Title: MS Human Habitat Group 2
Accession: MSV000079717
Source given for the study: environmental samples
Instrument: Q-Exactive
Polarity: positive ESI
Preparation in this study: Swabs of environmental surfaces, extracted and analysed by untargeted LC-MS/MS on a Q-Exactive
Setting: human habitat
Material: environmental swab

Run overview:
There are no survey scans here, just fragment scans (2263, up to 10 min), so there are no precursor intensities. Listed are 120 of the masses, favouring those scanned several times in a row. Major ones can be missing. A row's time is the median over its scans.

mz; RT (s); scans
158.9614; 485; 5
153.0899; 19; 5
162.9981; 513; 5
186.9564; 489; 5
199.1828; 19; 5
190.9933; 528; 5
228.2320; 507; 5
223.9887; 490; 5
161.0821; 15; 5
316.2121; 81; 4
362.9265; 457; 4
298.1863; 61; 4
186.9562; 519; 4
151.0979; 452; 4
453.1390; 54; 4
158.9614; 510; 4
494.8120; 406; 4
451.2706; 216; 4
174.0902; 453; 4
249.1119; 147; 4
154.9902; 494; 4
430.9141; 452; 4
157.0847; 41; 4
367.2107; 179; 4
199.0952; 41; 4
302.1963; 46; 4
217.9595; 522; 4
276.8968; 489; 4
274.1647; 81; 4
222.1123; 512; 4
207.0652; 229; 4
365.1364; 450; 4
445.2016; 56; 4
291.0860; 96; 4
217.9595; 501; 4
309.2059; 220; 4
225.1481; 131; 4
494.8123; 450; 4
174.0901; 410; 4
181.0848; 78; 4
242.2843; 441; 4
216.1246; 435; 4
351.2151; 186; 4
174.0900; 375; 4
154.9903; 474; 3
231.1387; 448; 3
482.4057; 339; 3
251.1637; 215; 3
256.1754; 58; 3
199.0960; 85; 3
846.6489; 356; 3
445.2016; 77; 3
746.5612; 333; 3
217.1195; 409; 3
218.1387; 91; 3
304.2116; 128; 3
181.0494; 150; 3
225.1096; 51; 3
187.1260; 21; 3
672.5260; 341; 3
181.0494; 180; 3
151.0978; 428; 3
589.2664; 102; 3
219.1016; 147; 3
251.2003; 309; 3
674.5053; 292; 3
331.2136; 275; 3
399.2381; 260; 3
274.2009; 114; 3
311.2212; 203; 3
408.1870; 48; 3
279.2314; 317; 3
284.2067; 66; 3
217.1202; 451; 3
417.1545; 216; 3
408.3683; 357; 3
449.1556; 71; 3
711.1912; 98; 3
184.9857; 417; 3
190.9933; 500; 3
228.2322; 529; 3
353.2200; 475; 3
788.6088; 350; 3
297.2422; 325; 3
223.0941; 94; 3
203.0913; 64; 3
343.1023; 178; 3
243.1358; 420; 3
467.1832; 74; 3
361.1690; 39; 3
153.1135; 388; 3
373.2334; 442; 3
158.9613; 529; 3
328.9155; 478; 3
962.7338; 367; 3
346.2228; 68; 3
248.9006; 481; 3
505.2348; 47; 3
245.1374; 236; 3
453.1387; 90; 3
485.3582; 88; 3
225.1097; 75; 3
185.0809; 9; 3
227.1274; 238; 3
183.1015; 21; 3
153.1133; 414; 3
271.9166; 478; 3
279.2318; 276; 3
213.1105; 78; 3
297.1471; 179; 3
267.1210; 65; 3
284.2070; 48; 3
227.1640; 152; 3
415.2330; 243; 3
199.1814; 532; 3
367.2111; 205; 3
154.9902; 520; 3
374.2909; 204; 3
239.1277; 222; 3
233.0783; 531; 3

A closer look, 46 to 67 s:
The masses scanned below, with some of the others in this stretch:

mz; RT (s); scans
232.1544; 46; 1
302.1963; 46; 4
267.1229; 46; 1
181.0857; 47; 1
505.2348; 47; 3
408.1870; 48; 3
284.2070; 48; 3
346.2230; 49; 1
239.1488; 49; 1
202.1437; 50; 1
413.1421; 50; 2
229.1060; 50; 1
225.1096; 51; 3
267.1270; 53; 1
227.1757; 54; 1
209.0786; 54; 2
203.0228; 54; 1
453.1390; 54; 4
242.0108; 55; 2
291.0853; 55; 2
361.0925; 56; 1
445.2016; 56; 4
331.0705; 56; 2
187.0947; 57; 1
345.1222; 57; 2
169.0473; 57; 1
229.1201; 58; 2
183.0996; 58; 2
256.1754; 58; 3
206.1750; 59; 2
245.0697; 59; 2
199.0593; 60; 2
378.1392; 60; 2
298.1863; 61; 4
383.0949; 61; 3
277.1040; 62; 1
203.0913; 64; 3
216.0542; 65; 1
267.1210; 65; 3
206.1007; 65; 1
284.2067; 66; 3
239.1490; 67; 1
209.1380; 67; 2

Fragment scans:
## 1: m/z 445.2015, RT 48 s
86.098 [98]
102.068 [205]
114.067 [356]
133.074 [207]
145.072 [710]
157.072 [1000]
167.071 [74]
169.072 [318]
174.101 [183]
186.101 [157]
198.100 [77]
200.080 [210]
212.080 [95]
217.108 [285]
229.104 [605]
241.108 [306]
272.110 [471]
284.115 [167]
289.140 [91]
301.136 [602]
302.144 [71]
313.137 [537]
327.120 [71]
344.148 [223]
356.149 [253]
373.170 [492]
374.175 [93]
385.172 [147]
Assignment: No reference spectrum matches. No formula scored well. Fragments with one fitting formula: 169.072 C6H9N4O2+, 114.067 C4H8N3O+.

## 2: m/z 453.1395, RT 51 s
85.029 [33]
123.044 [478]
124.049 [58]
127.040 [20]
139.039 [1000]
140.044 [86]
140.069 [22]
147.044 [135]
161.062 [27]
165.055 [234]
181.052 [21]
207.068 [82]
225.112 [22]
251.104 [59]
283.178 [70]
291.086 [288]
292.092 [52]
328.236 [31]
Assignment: Tentatively Catechin 7-O-glucopyranoside, OCC1OC(Oc2cc(O)c3c(c2)OC(c2ccc(O)c(O)c2)C(O)C3)C(O)C(O)C1O or a related isomer (C21H24O11, [M+H]+). Likely class: Flavonoids.
Peak formulas, by exact mass: 165.055 = C9H9O3+; 147.044 = C9H7O2+; 139.039 = C7H7O3+; 123.044 = C7H7O2+

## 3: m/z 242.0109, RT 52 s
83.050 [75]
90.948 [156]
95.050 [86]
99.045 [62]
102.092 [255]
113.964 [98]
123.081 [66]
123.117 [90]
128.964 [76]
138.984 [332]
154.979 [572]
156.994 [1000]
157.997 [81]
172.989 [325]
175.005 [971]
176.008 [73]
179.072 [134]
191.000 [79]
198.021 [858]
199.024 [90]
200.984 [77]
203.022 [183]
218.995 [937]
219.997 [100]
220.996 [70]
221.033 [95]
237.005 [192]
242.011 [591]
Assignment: Probably not a sample metabolite as such: iron adduct ion, FeC8H12NO4+.

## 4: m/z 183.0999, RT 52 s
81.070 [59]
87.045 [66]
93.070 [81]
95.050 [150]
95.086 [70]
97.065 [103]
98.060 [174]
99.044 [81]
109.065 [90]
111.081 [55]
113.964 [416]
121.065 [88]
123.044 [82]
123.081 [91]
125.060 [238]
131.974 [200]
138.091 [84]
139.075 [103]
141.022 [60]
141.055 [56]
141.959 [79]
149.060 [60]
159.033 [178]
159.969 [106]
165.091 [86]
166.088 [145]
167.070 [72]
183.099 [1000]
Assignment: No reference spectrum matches. No formula scored well. Losses from the precursor: H2O to 165.091. Fragments with one fitting formula: 141.055 C7H9O3+, 138.091 C8H12NO+, 125.060 C7H9O2+, 123.081 C8H11O+, 123.044 C7H7O2+, 121.065 C8H9O+, 111.081 C7H11O+, 109.065 C7H9O+, 99.044 C5H7O2+, 87.045 C4H7O2+.

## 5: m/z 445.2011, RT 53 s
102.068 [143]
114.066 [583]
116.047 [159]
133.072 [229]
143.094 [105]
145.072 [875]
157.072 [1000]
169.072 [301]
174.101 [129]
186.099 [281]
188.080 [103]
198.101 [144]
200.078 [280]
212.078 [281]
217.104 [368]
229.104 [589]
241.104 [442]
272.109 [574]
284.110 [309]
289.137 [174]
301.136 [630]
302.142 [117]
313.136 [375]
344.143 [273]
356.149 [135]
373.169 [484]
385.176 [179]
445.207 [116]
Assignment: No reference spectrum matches. No formula scored well. Fragments with one fitting formula: 169.072 C6H9N4O2+, 114.066 C4H8N3O+.

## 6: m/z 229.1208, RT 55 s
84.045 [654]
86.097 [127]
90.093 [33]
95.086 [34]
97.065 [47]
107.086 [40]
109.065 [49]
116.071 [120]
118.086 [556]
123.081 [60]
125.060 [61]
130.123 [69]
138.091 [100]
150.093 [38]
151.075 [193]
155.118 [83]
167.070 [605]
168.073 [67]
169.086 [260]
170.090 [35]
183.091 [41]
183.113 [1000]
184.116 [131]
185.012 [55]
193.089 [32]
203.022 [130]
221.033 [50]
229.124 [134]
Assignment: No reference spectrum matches. No formula scored well. Losses from the precursor: C6H6 to 151.075. Fragments with one fitting formula: 125.060 C7H9O2+, 123.081 C8H11O+, 86.097 C5H12N+, 84.045 C4H6NO+.

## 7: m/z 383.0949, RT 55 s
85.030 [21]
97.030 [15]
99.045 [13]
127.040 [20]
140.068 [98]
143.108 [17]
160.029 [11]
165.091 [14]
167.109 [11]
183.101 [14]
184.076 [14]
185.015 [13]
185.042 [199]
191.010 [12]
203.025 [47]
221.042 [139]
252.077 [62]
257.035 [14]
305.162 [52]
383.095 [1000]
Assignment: Likely formula C15H20O10 ([M+Na]+, ion C15H20NaO10+).
Ranked candidates for C15H20O10 [M+Na]+: Benzoic acid + 1O, 2MeO, O-Hex, COc1cc(C(=O)OC2OC(CO)C(O)C(O)C2O)cc(OC)c1O: 11%; Glucosyringic acid, COc1cc(C(=O)O)cc(OC)c1OC1OC(CO)C(O)C(O)C1O: 10%; COc1cc(C(=O)OC2OC(CO)C(O)C(O)C2O)cc(O)c1OC: 6%; something else: 73%
Peak formulas, by exact mass: 383.095 = precursor; 221.042 = C9H10NaO5+; 185.042 = C6H10NaO5+; 183.101 = C10H15O3+; 165.091 = C10H13O2+; 143.108 = C8H15O2+; 127.040 = C6H7O3+

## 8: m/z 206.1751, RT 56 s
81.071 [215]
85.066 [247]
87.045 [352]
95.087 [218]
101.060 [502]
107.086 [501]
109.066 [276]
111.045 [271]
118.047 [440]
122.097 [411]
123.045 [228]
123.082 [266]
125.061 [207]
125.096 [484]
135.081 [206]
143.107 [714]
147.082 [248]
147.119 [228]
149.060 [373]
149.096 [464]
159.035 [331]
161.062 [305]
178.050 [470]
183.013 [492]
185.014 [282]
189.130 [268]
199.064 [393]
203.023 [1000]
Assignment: Ion formula probably C10H24NO3+. Some main peaks are unassigned, so the spectrum may be mixed.

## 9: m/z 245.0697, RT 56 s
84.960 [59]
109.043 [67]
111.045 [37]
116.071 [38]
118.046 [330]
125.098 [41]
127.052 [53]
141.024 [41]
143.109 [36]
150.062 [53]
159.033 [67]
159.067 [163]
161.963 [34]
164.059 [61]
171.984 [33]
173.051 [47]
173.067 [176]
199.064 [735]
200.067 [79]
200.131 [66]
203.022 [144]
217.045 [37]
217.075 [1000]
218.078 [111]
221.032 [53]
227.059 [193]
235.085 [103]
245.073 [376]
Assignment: Reads as metal adduct ion. This scan alone may not settle the call.

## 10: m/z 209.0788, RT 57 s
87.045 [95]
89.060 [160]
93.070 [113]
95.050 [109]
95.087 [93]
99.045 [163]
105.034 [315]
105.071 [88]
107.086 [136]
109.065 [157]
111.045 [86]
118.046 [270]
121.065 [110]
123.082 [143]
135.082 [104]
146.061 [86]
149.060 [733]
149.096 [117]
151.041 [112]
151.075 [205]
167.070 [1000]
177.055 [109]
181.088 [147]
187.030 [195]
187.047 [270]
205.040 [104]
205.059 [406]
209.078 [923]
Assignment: Likely formula C9H14O4 ([M+Na]+, ion C9H14NaO4+). Another ion of the same compound would help confirm this.
Peak formulas, by exact mass: 209.078 = precursor; 167.070 = C9H11O3+; 151.075 = C9H11O2+; 149.060 = C9H9O2+; 121.065 = C8H9O+; 109.065 = C7H9O+; 107.086 = C8H11+; 105.034 = C7H5O+; 95.050 = C6H7O+; 93.070 = C7H9+; 89.060 = C4H9O2+

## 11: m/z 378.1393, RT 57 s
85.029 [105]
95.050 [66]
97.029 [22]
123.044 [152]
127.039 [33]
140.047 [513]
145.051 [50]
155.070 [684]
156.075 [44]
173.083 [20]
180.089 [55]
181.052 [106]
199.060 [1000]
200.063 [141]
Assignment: Appears at about the same time as scan 7, and the two masses fit one molecule, C15H20O10, as [M+Na]+ there and [M+NH4]+ here. Glucosyringic acid, COc1cc(C(=O)O)cc(OC)c1OC1OC(CO)C(O)C(O)C1O or a close isomer (C15H20O10, [M+NH4]+).
Ranked candidates for C15H20O10 [M+NH4]+: Glucosyringic acid, COc1cc(C(=O)O)cc(OC)c1OC1OC(CO)C(O)C(O)C1O: 40%; Benzoic acid + 1O, 2MeO, O-Hex, COc1cc(C(=O)OC2OC(CO)C(O)C(O)C2O)cc(OC)c1O: 12%; something else: 48%
Peak formulas, by exact mass: 199.060 = C9H11O5+; 181.052 = C12H7NO+•; 155.070 = C8H11O3+; 140.047 = C7H8O3+•; 123.044 = C7H7O2+; 85.029 = C4H5O2+

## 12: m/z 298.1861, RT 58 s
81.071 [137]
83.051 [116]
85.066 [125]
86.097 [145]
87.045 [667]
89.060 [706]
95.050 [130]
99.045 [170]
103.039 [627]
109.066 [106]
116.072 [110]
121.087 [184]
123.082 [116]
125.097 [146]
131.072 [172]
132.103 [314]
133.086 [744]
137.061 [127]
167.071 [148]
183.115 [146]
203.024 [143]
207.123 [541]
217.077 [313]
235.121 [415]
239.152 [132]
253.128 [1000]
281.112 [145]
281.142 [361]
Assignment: Ion formula probably C12H28NO7+.
Peak formulas, by exact mass: 253.128 = C10H21O7+ (C2H7N lost); 207.123 = C9H19O5+ (C3H9NO2 lost); 167.071 = C9H11O3+; 137.061 = C8H9O2+; 133.086 = C6H13O3+; 125.097 = C8H13O+; 121.087 = C5H13O3+; 109.066 = C7H9O+; 103.039 = C4H7O3+; 99.045 = C5H7O2+; 89.060 = C4H9O2+; 87.045 = C4H7O2+; 85.066 = C5H9O+; 81.071 = C6H9+

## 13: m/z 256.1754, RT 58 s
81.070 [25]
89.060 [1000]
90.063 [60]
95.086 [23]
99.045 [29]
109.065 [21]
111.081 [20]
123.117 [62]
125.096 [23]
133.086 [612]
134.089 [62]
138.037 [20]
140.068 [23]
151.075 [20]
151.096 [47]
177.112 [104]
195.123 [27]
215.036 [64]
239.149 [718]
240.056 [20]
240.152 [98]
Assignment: Likely pentaethylene glycol, OCCOCCOCCOCCOCCO (C10H22O6, [M+NH4]+).
Ranked candidates for C10H22O6 [M+NH4]+: pentaethylene glycol, OCCOCCOCCOCCOCCO: 89%; something else: 11%
Peak formulas, by exact mass: 239.149 = C10H23O6+ (NH3 lost); 177.112 = C8H17O4+ (*CCOCCOCCOCCO); 151.096 = C6H15O4+ (*OCCOCCOCCO); 133.086 = C6H13O3+ (*CCOCCOCCO); 123.117 = C9H15+; 89.060 = C4H9O2+ (*CCOCCO)

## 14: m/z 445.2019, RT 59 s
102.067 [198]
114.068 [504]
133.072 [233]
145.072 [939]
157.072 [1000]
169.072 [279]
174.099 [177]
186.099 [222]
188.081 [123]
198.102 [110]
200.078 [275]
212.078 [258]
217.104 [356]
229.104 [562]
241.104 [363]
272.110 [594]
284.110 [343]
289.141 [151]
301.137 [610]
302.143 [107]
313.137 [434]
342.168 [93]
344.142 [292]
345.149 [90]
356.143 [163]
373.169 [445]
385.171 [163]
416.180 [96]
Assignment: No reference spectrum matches. No formula scored well. Fragments with one fitting formula: 169.072 C6H9N4O2+, 102.067 C3H8N3O+.

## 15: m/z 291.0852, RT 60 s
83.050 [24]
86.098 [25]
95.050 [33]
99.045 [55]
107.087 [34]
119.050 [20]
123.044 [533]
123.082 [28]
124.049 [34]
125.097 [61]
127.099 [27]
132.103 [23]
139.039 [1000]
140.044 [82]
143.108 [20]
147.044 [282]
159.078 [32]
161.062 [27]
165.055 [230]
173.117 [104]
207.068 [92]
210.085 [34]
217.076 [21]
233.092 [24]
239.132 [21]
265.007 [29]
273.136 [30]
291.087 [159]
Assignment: Likely formula C15H14O6 ([M+H]+, ion C15H15O6+). This scan alone may not settle the call.
Ranked candidates for C15H14O6 [M+H]+: epicatechin, Oc1cc(O)c2c(c1)OC(c1ccc(O)c(O)c1)C(O)C2: 31%; Oc1cc(O)c(CC2OC2c2ccc(O)c(O)c2)c(O)c1: 4%; something else: 65%
Peak formulas, by exact mass: 291.087 = precursor; 165.055 = C9H9O3+; 147.044 = C9H7O2+; 139.039 = C7H7O3+; 123.044 = C7H7O2+

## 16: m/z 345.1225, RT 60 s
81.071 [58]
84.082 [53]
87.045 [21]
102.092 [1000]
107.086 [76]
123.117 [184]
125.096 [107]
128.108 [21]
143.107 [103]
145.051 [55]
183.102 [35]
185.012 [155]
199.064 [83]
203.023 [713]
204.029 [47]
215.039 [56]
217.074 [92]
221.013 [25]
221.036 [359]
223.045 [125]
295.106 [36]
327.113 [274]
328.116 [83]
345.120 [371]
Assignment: Probably not a sample metabolite as such: calcium adduct ion, CaC11H28NO6Cl+.

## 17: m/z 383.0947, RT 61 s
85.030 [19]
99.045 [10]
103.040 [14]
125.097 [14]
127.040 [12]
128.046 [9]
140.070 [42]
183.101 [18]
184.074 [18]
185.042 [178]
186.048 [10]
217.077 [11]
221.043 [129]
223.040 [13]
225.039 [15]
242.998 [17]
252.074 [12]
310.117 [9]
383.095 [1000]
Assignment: Comes out with scan 11, and the two masses fit one molecule, C15H20O10, as [M+NH4]+ there and [M+Na]+ here. The ion is then C15H20NaO10+.
Ranked candidates for C15H20O10 [M+Na]+: Glucosyringic acid, COc1cc(C(=O)O)cc(OC)c1OC1OC(CO)C(O)C(O)C1O: 6%; Benzoic acid + 1O, 2MeO, O-Hex, COc1cc(C(=O)OC2OC(CO)C(O)C(O)C2O)cc(OC)c1O: 6%; something else: 88%
Peak formulas, by exact mass: 383.095 = precursor; 225.039 = C10H9O6+; 221.043 = C9H10NaO5+; 185.042 = C6H10NaO5+; 183.101 = C10H15O3+; 127.040 = C6H7O3+; 125.097 = C8H13O+; 103.040 = C4H7O3+; 99.045 = C5H7O2+

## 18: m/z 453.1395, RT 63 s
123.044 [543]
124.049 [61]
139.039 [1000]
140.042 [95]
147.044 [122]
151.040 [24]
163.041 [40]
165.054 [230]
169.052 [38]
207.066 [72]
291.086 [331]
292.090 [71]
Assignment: Tentatively Catechin 7-O-glucopyranoside, OCC1OC(Oc2cc(O)c3c(c2)OC(c2ccc(O)c(O)c2)C(O)C3)C(O)C(O)C1O or a related isomer (C21H24O11, [M+H]+).
Peak formulas, by exact mass: 291.086 = C15H15O6+; 207.066 = C11H11O4+; 165.054 = C9H9O3+; 147.044 = C9H7O2+; 139.039 = C7H7O3+; 123.044 = C7H7O2+

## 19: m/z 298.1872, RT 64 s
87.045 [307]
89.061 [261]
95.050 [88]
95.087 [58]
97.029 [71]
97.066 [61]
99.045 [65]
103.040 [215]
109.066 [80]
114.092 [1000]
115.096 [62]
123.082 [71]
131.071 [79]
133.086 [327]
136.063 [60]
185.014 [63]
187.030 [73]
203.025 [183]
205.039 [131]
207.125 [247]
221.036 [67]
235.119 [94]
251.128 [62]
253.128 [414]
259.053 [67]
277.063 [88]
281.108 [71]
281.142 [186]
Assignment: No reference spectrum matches. No formula scored well. Losses from the precursor: C3H9NO2 to 207.125. Fragments with one fitting formula: 133.086 C6H13O3+, 87.045 C4H7O2+.

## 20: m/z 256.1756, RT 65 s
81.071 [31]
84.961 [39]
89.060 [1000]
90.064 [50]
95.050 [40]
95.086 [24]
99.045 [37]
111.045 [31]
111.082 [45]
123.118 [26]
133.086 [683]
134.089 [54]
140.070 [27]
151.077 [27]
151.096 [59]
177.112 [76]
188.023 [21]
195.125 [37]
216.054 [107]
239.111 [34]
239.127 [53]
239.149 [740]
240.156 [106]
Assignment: Likely pentaethylene glycol, OCCOCCOCCOCCOCCO (C10H22O6, [M+NH4]+).
Ranked candidates for C10H22O6 [M+NH4]+: pentaethylene glycol, OCCOCCOCCOCCOCCO: 88%; something else: 12%
Peak formulas, by exact mass: 239.149 = C10H23O6+ (NH3 lost); 177.112 = C8H17O4+ (*CCOCCOCCOCCO); 151.096 = C6H15O4+ (*OCCOCCOCCO); 133.086 = C6H13O3+ (*CCOCCOCCO); 89.060 = C4H9O2+ (*CCOCCO)

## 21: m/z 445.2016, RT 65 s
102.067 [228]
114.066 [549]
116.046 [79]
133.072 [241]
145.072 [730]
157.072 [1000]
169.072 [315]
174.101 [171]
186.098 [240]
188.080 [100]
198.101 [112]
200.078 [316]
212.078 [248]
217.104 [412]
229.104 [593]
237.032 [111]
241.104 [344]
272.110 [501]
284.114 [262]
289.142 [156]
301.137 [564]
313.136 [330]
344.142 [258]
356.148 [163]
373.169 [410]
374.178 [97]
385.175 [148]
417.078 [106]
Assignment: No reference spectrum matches. No formula scored well. Fragments with one fitting formula: 169.072 C6H9N4O2+, 114.066 C4H8N3O+, 102.067 C3H8N3O+.

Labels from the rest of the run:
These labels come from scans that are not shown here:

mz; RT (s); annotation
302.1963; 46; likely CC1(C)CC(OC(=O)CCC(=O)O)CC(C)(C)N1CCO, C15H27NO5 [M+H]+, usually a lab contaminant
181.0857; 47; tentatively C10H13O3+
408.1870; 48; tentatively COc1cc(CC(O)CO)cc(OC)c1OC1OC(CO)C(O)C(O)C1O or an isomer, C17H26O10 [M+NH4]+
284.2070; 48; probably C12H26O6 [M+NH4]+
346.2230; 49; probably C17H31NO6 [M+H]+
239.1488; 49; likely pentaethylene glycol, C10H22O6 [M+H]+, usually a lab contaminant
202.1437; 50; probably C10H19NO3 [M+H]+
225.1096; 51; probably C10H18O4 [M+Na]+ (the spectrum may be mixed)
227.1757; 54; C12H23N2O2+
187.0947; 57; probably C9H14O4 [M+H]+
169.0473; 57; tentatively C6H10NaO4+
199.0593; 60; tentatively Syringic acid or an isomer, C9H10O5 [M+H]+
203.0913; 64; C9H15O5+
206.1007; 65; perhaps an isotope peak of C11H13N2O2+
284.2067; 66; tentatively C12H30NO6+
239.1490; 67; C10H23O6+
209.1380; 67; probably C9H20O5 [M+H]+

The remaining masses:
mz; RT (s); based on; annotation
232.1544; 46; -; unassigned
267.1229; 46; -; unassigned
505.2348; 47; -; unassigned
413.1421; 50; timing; probably [M+Na]+ of the molecule that gives 408.1870 (tentatively COc1cc(CC(O)CO)cc(OC)c1OC1OC(CO)C(O)C(O)C1O or an isomer)
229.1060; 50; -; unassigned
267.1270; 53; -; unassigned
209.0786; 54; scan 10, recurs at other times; probably C9H14O4 [M+Na]+ (perhaps background, or a peak's tail)
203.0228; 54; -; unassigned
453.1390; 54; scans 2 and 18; tentatively Catechin 7-O-glucopyranoside or an isomer, C21H24O11 [M+H]+
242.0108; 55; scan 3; probably an iron adduct ion
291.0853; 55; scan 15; probably C15H14O6 [M+H]+
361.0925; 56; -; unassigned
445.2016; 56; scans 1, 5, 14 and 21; unassigned
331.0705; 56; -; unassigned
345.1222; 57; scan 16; probably a calcium adduct ion
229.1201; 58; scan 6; unassigned
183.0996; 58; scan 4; unassigned
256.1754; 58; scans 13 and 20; likely pentaethylene glycol, C10H22O6 [M+NH4]+, usually a lab contaminant
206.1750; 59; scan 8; tentatively C10H24NO3+ (the spectrum may be mixed)
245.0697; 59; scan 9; probably a metal adduct ion
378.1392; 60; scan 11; Glucosyringic acid or an isomer, C15H20O10 [M+NH4]+
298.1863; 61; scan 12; tentatively C12H28NO7+
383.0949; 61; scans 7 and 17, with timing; probably [M+Na]+ of the molecule that gives 378.1392 (Glucosyringic acid or an isomer)
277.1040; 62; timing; probably [M+K]+ of the molecule that gives 256.1754 (likely pentaethylene glycol), usually a lab contaminant
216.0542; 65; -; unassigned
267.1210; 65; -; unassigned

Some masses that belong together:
- At 48 s, 2 masses probably come from one molecule, tentatively COc1cc(CC(O)CO)cc(OC)c1OC1OC(CO)C(O)C(O)C1O or an isomer (C17H26O10): 408.1870 [M+NH4]+ and 413.1421 [M+Na]+.
- At 58 s, 2 masses probably come from one molecule, likely pentaethylene glycol (C10H22O6), usually a lab contaminant: 256.1754 [M+NH4]+ and 277.1040 [M+K]+.
- At 60 s, 2 masses probably come from one molecule, Glucosyringic acid or an isomer (C15H20O10): 378.1392 [M+NH4]+ and 383.0949 [M+Na]+.